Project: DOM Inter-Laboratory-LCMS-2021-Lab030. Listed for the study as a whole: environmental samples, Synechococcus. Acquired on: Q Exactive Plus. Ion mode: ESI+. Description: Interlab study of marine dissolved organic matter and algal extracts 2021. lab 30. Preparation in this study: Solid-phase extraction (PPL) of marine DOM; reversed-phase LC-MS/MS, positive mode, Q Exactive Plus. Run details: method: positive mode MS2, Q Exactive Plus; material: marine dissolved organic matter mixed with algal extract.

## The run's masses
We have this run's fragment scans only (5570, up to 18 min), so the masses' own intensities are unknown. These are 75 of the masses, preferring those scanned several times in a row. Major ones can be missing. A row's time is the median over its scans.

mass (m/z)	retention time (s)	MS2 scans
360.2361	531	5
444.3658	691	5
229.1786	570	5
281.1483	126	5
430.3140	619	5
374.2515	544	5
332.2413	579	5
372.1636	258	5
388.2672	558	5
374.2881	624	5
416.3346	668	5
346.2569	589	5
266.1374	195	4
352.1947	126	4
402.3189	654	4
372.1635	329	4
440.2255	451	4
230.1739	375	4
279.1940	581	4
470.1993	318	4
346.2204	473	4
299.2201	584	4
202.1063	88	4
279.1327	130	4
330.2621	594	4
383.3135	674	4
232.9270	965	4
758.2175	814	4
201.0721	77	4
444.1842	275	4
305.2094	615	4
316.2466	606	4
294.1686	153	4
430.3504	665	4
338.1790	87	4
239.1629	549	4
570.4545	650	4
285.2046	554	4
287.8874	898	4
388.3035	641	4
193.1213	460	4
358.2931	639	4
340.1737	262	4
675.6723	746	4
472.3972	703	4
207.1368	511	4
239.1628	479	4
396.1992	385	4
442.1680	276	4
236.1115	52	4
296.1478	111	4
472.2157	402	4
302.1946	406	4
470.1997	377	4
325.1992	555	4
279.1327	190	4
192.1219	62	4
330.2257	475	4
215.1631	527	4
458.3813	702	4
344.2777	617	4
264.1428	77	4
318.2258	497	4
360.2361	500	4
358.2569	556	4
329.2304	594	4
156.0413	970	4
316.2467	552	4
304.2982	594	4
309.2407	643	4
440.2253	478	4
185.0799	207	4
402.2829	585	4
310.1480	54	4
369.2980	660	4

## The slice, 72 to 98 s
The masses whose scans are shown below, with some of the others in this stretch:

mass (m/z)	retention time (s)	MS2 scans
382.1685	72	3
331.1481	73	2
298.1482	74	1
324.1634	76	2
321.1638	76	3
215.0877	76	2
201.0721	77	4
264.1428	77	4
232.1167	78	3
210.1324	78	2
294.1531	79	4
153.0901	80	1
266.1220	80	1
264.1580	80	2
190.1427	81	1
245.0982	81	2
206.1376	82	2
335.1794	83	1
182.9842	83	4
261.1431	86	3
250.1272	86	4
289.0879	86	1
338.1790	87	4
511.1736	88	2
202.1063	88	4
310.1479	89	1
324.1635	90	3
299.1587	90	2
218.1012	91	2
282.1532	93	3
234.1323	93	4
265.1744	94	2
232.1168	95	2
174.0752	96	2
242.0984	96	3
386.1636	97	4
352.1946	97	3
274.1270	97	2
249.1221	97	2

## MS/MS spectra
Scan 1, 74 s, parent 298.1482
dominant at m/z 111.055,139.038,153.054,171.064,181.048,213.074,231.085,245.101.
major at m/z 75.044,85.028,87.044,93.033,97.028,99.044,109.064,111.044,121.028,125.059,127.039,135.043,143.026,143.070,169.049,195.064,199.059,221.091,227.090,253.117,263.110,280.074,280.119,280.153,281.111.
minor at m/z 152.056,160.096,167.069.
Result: Fragments with one fitting formula: 167.069 C9H11O3+, 160.096 C7H14NO3+, 153.054 C8H9O3+, 143.070 C7H11O3+, 139.038 C7H7O3+, 125.059 C7H9O2+, 111.055 C5H7N2O+, 111.044 C6H7O2+, 109.064 C7H9O+, 99.044 C5H7O2+, 97.028 C5H5O2+, 93.033 C6H5O+, 87.044 C4H7O2+, 85.028 C4H5O2+, 75.044 C3H7O2+. Formula: undetermined. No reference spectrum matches.

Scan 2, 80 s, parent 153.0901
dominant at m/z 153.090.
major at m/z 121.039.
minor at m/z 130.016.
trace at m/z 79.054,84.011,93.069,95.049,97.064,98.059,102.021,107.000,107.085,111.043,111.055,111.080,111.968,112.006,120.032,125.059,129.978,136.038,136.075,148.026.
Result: Likely formula C9H12O2 ([M+H]+, ion C9H13O2+).

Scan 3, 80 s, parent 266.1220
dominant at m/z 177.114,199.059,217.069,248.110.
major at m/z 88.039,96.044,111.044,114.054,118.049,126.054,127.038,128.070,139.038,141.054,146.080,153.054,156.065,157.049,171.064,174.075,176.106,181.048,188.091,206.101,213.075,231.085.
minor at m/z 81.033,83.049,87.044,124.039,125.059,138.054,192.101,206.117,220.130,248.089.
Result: Likely formula C10H19NO7 ([M+H]+, ion C10H20NO7+). Confidence 0.84.
Annotated peaks:
248.110: C10H18NO6+
231.085: C10H15O6+
217.069: C9H13O6+
213.075: C10H13O5+
206.101: C8H16NO5+
199.059: C9H11O5+
188.091: C8H14NO4+
181.048: C9H9O4+
174.075: C7H12NO4+
171.064: C8H11O4+
157.049: C7H9O4+
156.065: C7H10NO3+
153.054: C8H9O3+
146.080: C6H12NO3+
141.054: C7H9O3+
139.038: C7H7O3+
138.054: C7H8NO2+
128.070: C6H10NO2+
127.038: C6H7O3+
126.054: C6H8NO2+
125.059: C7H9O2+
124.039: C6H6NO2+
118.049: C4H8NO3+
114.054: C5H8NO2+
111.044: C6H7O2+
96.044: C5H6NO+
88.039: C3H6NO2+
87.044: C4H7O2+
83.049: C5H7O+
81.033: C5H5O+

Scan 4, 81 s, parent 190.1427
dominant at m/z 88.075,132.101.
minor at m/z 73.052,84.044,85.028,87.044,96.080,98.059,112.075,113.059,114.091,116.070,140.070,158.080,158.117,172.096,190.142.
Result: Likely formula C9H19NO3 ([M+H]+, ion C9H20NO3+). Confidence 0.84.
Candidates for C9H19NO3 [M+H]+, with the chance of each:
4-(dimethylamino)-6-methoxy-2-methyloxan-3-ol, COC1CC(N(C)C)C(O)C(C)O1: 0.13
something else: 0.87
Annotated peaks:
190.142: C9H20NO3+ (precursor)
158.117: C8H16NO2+
132.101: C6H14NO2+
116.070: C5H10NO2+
114.091: C6H12NO+
113.059: C6H9O2+
112.075: C6H10NO+
98.059: C5H8NO+
96.080: C6H10N+
88.075: C4H10NO+
87.044: C4H7O2+
85.028: C4H5O2+
84.044: C4H6NO+

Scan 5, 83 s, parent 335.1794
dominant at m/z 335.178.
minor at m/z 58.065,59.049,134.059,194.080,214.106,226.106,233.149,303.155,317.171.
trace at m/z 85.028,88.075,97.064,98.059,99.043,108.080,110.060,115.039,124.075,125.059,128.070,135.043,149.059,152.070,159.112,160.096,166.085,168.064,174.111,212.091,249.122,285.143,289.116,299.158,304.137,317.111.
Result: Best ion formula, uncertain: C14H27N2O7+. This ion alone may not settle the call. Confidence 0.70.
Annotated peaks:
335.178: C14H27N2O7+ (precursor)
304.137: C13H22NO7+
299.158: C14H23N2O5+
285.143: C13H21N2O5+
249.122: C13H17N2O3+
233.149: C10H21N2O4+
226.106: C11H16NO4+
214.106: C10H16NO4+
174.111: C8H16NO3+
168.064: C8H10NO3+
166.085: C9H12NO2+
160.096: C7H14NO3+
159.112: C7H15N2O2+
152.070: C8H10NO2+
149.059: C9H9O2+
135.043: C8H7O2+
134.059: C8H8NO+
128.070: C6H10NO2+
125.059: C7H9O2+
124.075: C7H10NO+
115.039: C5H7O3+
110.060: C6H8NO+
108.080: C7H10N+
99.043: C5H7O2+
98.059: C5H8NO+
97.064: C6H9O+
88.075: C4H10NO+
85.028: C4H5O2+
59.049: C3H7O+
58.065: C3H8N+

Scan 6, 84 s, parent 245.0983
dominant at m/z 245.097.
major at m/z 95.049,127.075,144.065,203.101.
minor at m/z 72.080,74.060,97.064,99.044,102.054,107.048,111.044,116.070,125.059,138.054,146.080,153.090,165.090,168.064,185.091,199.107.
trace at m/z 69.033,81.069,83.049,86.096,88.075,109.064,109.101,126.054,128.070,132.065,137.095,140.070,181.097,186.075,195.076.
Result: Best ion formula, uncertain: C9H18NaO6+. This spectrum alone may not be enough to confirm it.

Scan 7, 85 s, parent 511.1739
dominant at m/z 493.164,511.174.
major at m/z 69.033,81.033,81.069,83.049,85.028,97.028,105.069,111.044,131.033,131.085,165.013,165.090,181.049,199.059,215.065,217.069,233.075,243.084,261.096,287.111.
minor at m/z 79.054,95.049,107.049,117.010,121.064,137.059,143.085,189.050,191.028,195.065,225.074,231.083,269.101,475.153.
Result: Losses from the precursor: H2O to 493.164, 2 H2O to 475.153. Candidate ion formulas, none certain: C19H31N2O14+, score 0.86. If C19H31N2O14+: fragment formulas: 493.164 C19H29N2O13+, 475.153 C19H27N2O12+, 287.111 C13H19O7+, 269.101 C13H17O6+, 261.096 C11H17O7+, 243.084 C11H15O6+, 233.075 C8H13N2O6+, 225.074 C11H13O5+, 217.069 C9H13O6+, 215.065 C8H11N2O5+, 199.059 C9H11O5+, 195.065 C10H11O4+, 191.028 C5H7N2O6+, 189.050 C6H9N2O5+, 181.049 C9H9O4+, 165.090 C10H13O2+, 165.013 C3H5N2O6+, 143.085 C11H11+, 137.059 C8H9O2+, 131.085 C10H11+, 131.033 C5H7O4+, 121.064 C8H9O+, 111.044 C6H7O2+, 107.049 C7H7O+, 105.069 C8H9+, 97.028 C5H5O2+, 95.049 C6H7O+, 85.028 C4H5O2+, 83.049 C5H7O+, 81.069 C6H9+, 81.033 C5H5O+, 79.054 C6H7+, 69.033 C4H5O+. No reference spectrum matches.

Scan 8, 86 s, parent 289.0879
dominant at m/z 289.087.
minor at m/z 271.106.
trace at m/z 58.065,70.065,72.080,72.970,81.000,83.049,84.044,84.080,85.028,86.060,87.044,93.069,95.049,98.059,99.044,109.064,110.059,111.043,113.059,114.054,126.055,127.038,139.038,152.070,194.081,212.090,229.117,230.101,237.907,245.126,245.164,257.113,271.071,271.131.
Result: Fragments with one fitting formula: 139.038 C7H7O3+, 127.038 C6H7O3+, 113.059 C6H9O2+, 111.043 C6H7O2+, 109.064 C7H9O+, 99.044 C5H7O2+, 95.049 C6H7O+, 93.069 C7H9+, 87.044 C4H7O2+, 86.060 C4H8NO+, 85.028 C4H5O2+, 84.080 C5H10N+, 84.044 C4H6NO+, 83.049 C5H7O+, 72.080 C4H10N+, 70.065 C4H8N+, 58.065 C3H8N+. Formula: undetermined. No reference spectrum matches.

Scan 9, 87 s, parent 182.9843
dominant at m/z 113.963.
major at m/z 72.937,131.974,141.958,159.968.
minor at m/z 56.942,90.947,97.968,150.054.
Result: Reads as inorganic or metal-containing ion. Confidence 0.80.

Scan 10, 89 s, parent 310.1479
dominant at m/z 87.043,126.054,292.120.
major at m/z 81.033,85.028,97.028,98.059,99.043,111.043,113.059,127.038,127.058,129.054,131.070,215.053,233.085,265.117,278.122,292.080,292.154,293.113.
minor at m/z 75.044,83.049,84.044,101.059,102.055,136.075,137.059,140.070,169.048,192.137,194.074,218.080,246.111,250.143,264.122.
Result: Losses from the precursor: CH4O to 278.122. Fragments with one fitting formula: 140.070 C7H10NO2+, 137.059 C8H9O2+, 136.075 C8H10NO+, 131.070 C6H11O3+, 129.054 C6H9O3+, 127.038 C6H7O3+, 126.054 C6H8NO2+, 113.059 C6H9O2+, 111.043 C6H7O2+, 102.055 C4H8NO2+, 101.059 C5H9O2+, 99.043 C5H7O2+, 98.059 C5H8NO+, 97.028 C5H5O2+, 87.043 C4H7O2+, 85.028 C4H5O2+, 84.044 C4H6NO+, 83.049 C5H7O+, 81.033 C5H5O+, 75.044 C3H7O2+. Formula: undetermined. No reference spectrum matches.

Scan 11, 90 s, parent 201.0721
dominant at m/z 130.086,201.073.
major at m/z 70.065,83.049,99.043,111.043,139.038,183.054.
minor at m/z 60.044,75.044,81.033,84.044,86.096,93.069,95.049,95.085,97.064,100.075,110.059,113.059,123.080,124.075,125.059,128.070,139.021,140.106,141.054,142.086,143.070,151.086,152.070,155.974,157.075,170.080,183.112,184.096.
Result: Fragments with one fitting formula: 128.070 C6H10NO2+, 75.044 C3H7O2+. Formula: undetermined. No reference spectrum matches.

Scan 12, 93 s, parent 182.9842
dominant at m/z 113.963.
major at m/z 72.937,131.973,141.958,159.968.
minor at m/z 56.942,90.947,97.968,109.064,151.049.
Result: Reads as inorganic or metal-containing ion. Confidence 0.80.

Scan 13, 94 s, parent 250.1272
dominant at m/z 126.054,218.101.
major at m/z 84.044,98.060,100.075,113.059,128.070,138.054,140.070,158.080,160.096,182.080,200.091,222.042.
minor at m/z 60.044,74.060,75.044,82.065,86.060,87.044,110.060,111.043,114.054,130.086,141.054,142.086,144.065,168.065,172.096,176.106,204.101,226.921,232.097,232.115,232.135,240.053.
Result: Likely formula C10H19NO6 ([M+H]+, ion C10H20NO6+). Confidence 0.85. Class: Organooxygen compounds.
Annotated peaks:
218.101: C9H16NO5+
200.091: C9H14NO4+
182.080: C9H12NO3+
172.096: C8H14NO3+
168.065: C8H10NO3+
160.096: C7H14NO3+
158.080: C7H12NO3+
144.065: C6H10NO3+
142.086: C7H12NO2+
141.054: C7H9O3+
140.070: C7H10NO2+
138.054: C7H8NO2+
130.086: C6H12NO2+
128.070: C6H10NO2+
126.054: C6H8NO2+
114.054: C5H8NO2+
113.059: C6H9O2+
111.043: C6H7O2+
110.060: C6H8NO+
100.075: C5H10NO+
98.060: C5H8NO+
87.044: C4H7O2+
86.060: C4H8NO+
84.044: C4H6NO+
82.065: C5H8N+
75.044: C3H7O2+
74.060: C3H8NO+
60.044: C2H6NO+

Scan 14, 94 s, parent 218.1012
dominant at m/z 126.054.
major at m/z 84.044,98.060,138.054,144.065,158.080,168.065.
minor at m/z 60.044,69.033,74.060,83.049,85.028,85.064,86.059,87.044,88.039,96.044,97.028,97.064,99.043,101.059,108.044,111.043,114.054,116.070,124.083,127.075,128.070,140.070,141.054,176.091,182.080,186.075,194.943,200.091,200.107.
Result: Composition C9H16NO5+; not identified further. Confidence 1.00.
Annotated peaks:
200.091: C9H14NO4+
186.075: C8H12NO4+
182.080: C9H12NO3+
176.091: C7H14NO4+
168.065: C8H10NO3+
158.080: C7H12NO3+
144.065: C6H10NO3+
141.054: C7H9O3+
140.070: C7H10NO2+
138.054: C7H8NO2+
128.070: C6H10NO2+
127.075: C7H11O2+
126.054: C6H8NO2+
116.070: C5H10NO2+
114.054: C5H8NO2+
111.043: C6H7O2+
108.044: C6H6NO+
101.059: C5H9O2+
99.043: C5H7O2+
98.060: C5H8NO+
97.064: C6H9O+
97.028: C5H5O2+
96.044: C5H6NO+
88.039: C3H6NO2+
87.044: C4H7O2+
86.059: C4H8NO+
85.064: C5H9O+
85.028: C4H5O2+
84.044: C4H6NO+
83.049: C5H7O+
74.060: C3H8NO+
69.033: C4H5O+
60.044: C2H6NO+

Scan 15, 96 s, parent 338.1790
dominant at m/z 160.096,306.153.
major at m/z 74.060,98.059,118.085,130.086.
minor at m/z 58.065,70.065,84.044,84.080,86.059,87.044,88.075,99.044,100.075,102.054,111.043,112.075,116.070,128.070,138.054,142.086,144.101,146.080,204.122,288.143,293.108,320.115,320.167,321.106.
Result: Composition C14H28NO8+; not identified further. Confidence 1.00. Class: Organooxygen compounds.
Annotated peaks:
306.153: C13H24NO7+
288.143: C13H22NO6+
204.122: C9H18NO4+
160.096: C7H14NO3+
146.080: C6H12NO3+
144.101: C7H14NO2+
142.086: C7H12NO2+
138.054: C7H8NO2+
130.086: C6H12NO2+
128.070: C6H10NO2+
118.085: C5H12NO2+
116.070: C5H10NO2+
112.075: C6H10NO+
111.043: C6H7O2+
102.054: C4H8NO2+
100.075: C5H10NO+
99.044: C5H7O2+
98.059: C5H8NO+
88.075: C4H10NO+
87.044: C4H7O2+
86.059: C4H8NO+
84.080: C5H10N+
84.044: C4H6NO+
74.060: C3H8NO+
70.065: C4H8N+
58.065: C3H8N+

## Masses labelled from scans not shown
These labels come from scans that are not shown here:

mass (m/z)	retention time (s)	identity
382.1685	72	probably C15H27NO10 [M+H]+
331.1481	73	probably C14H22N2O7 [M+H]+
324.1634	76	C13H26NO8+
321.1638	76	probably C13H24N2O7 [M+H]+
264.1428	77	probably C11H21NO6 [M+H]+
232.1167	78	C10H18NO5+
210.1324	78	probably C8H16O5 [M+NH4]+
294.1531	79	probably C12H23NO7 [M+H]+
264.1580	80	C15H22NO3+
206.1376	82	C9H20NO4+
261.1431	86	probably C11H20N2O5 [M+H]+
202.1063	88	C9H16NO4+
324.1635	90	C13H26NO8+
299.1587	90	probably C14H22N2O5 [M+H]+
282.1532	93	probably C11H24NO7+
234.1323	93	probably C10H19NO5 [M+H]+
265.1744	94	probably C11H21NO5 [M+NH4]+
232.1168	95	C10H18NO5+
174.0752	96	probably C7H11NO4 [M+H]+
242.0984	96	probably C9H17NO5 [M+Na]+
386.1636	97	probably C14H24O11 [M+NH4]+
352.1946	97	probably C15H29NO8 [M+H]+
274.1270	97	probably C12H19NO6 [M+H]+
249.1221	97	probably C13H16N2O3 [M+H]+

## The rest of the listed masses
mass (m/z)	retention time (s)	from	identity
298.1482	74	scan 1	not assigned
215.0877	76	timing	probably [M+Na]+ of the molecule that gives 210.1324 (C8H16O5)
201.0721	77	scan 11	not assigned
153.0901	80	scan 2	probably C9H12O2 [M+H]+
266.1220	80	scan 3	probably C10H19NO7 [M+H]+
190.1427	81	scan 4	probably C9H19NO3 [M+H]+
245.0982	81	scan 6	tentatively C9H18NaO6+
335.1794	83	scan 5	tentatively C14H27N2O7+
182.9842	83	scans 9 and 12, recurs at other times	probably an inorganic or metal-containing ion (perhaps background, or a peak's tail)
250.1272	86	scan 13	probably C10H19NO6 [M+H]+
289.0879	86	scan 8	not assigned
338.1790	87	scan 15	C14H28NO8+
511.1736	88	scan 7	not assigned
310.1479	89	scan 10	not assigned
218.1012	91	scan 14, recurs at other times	C9H16NO5+ (perhaps background, or a peak's tail)

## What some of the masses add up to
- At 78 s, 2 masses probably come from one molecule, C8H16O5: 210.1324 [M+NH4]+ and 215.0877 [M+Na]+.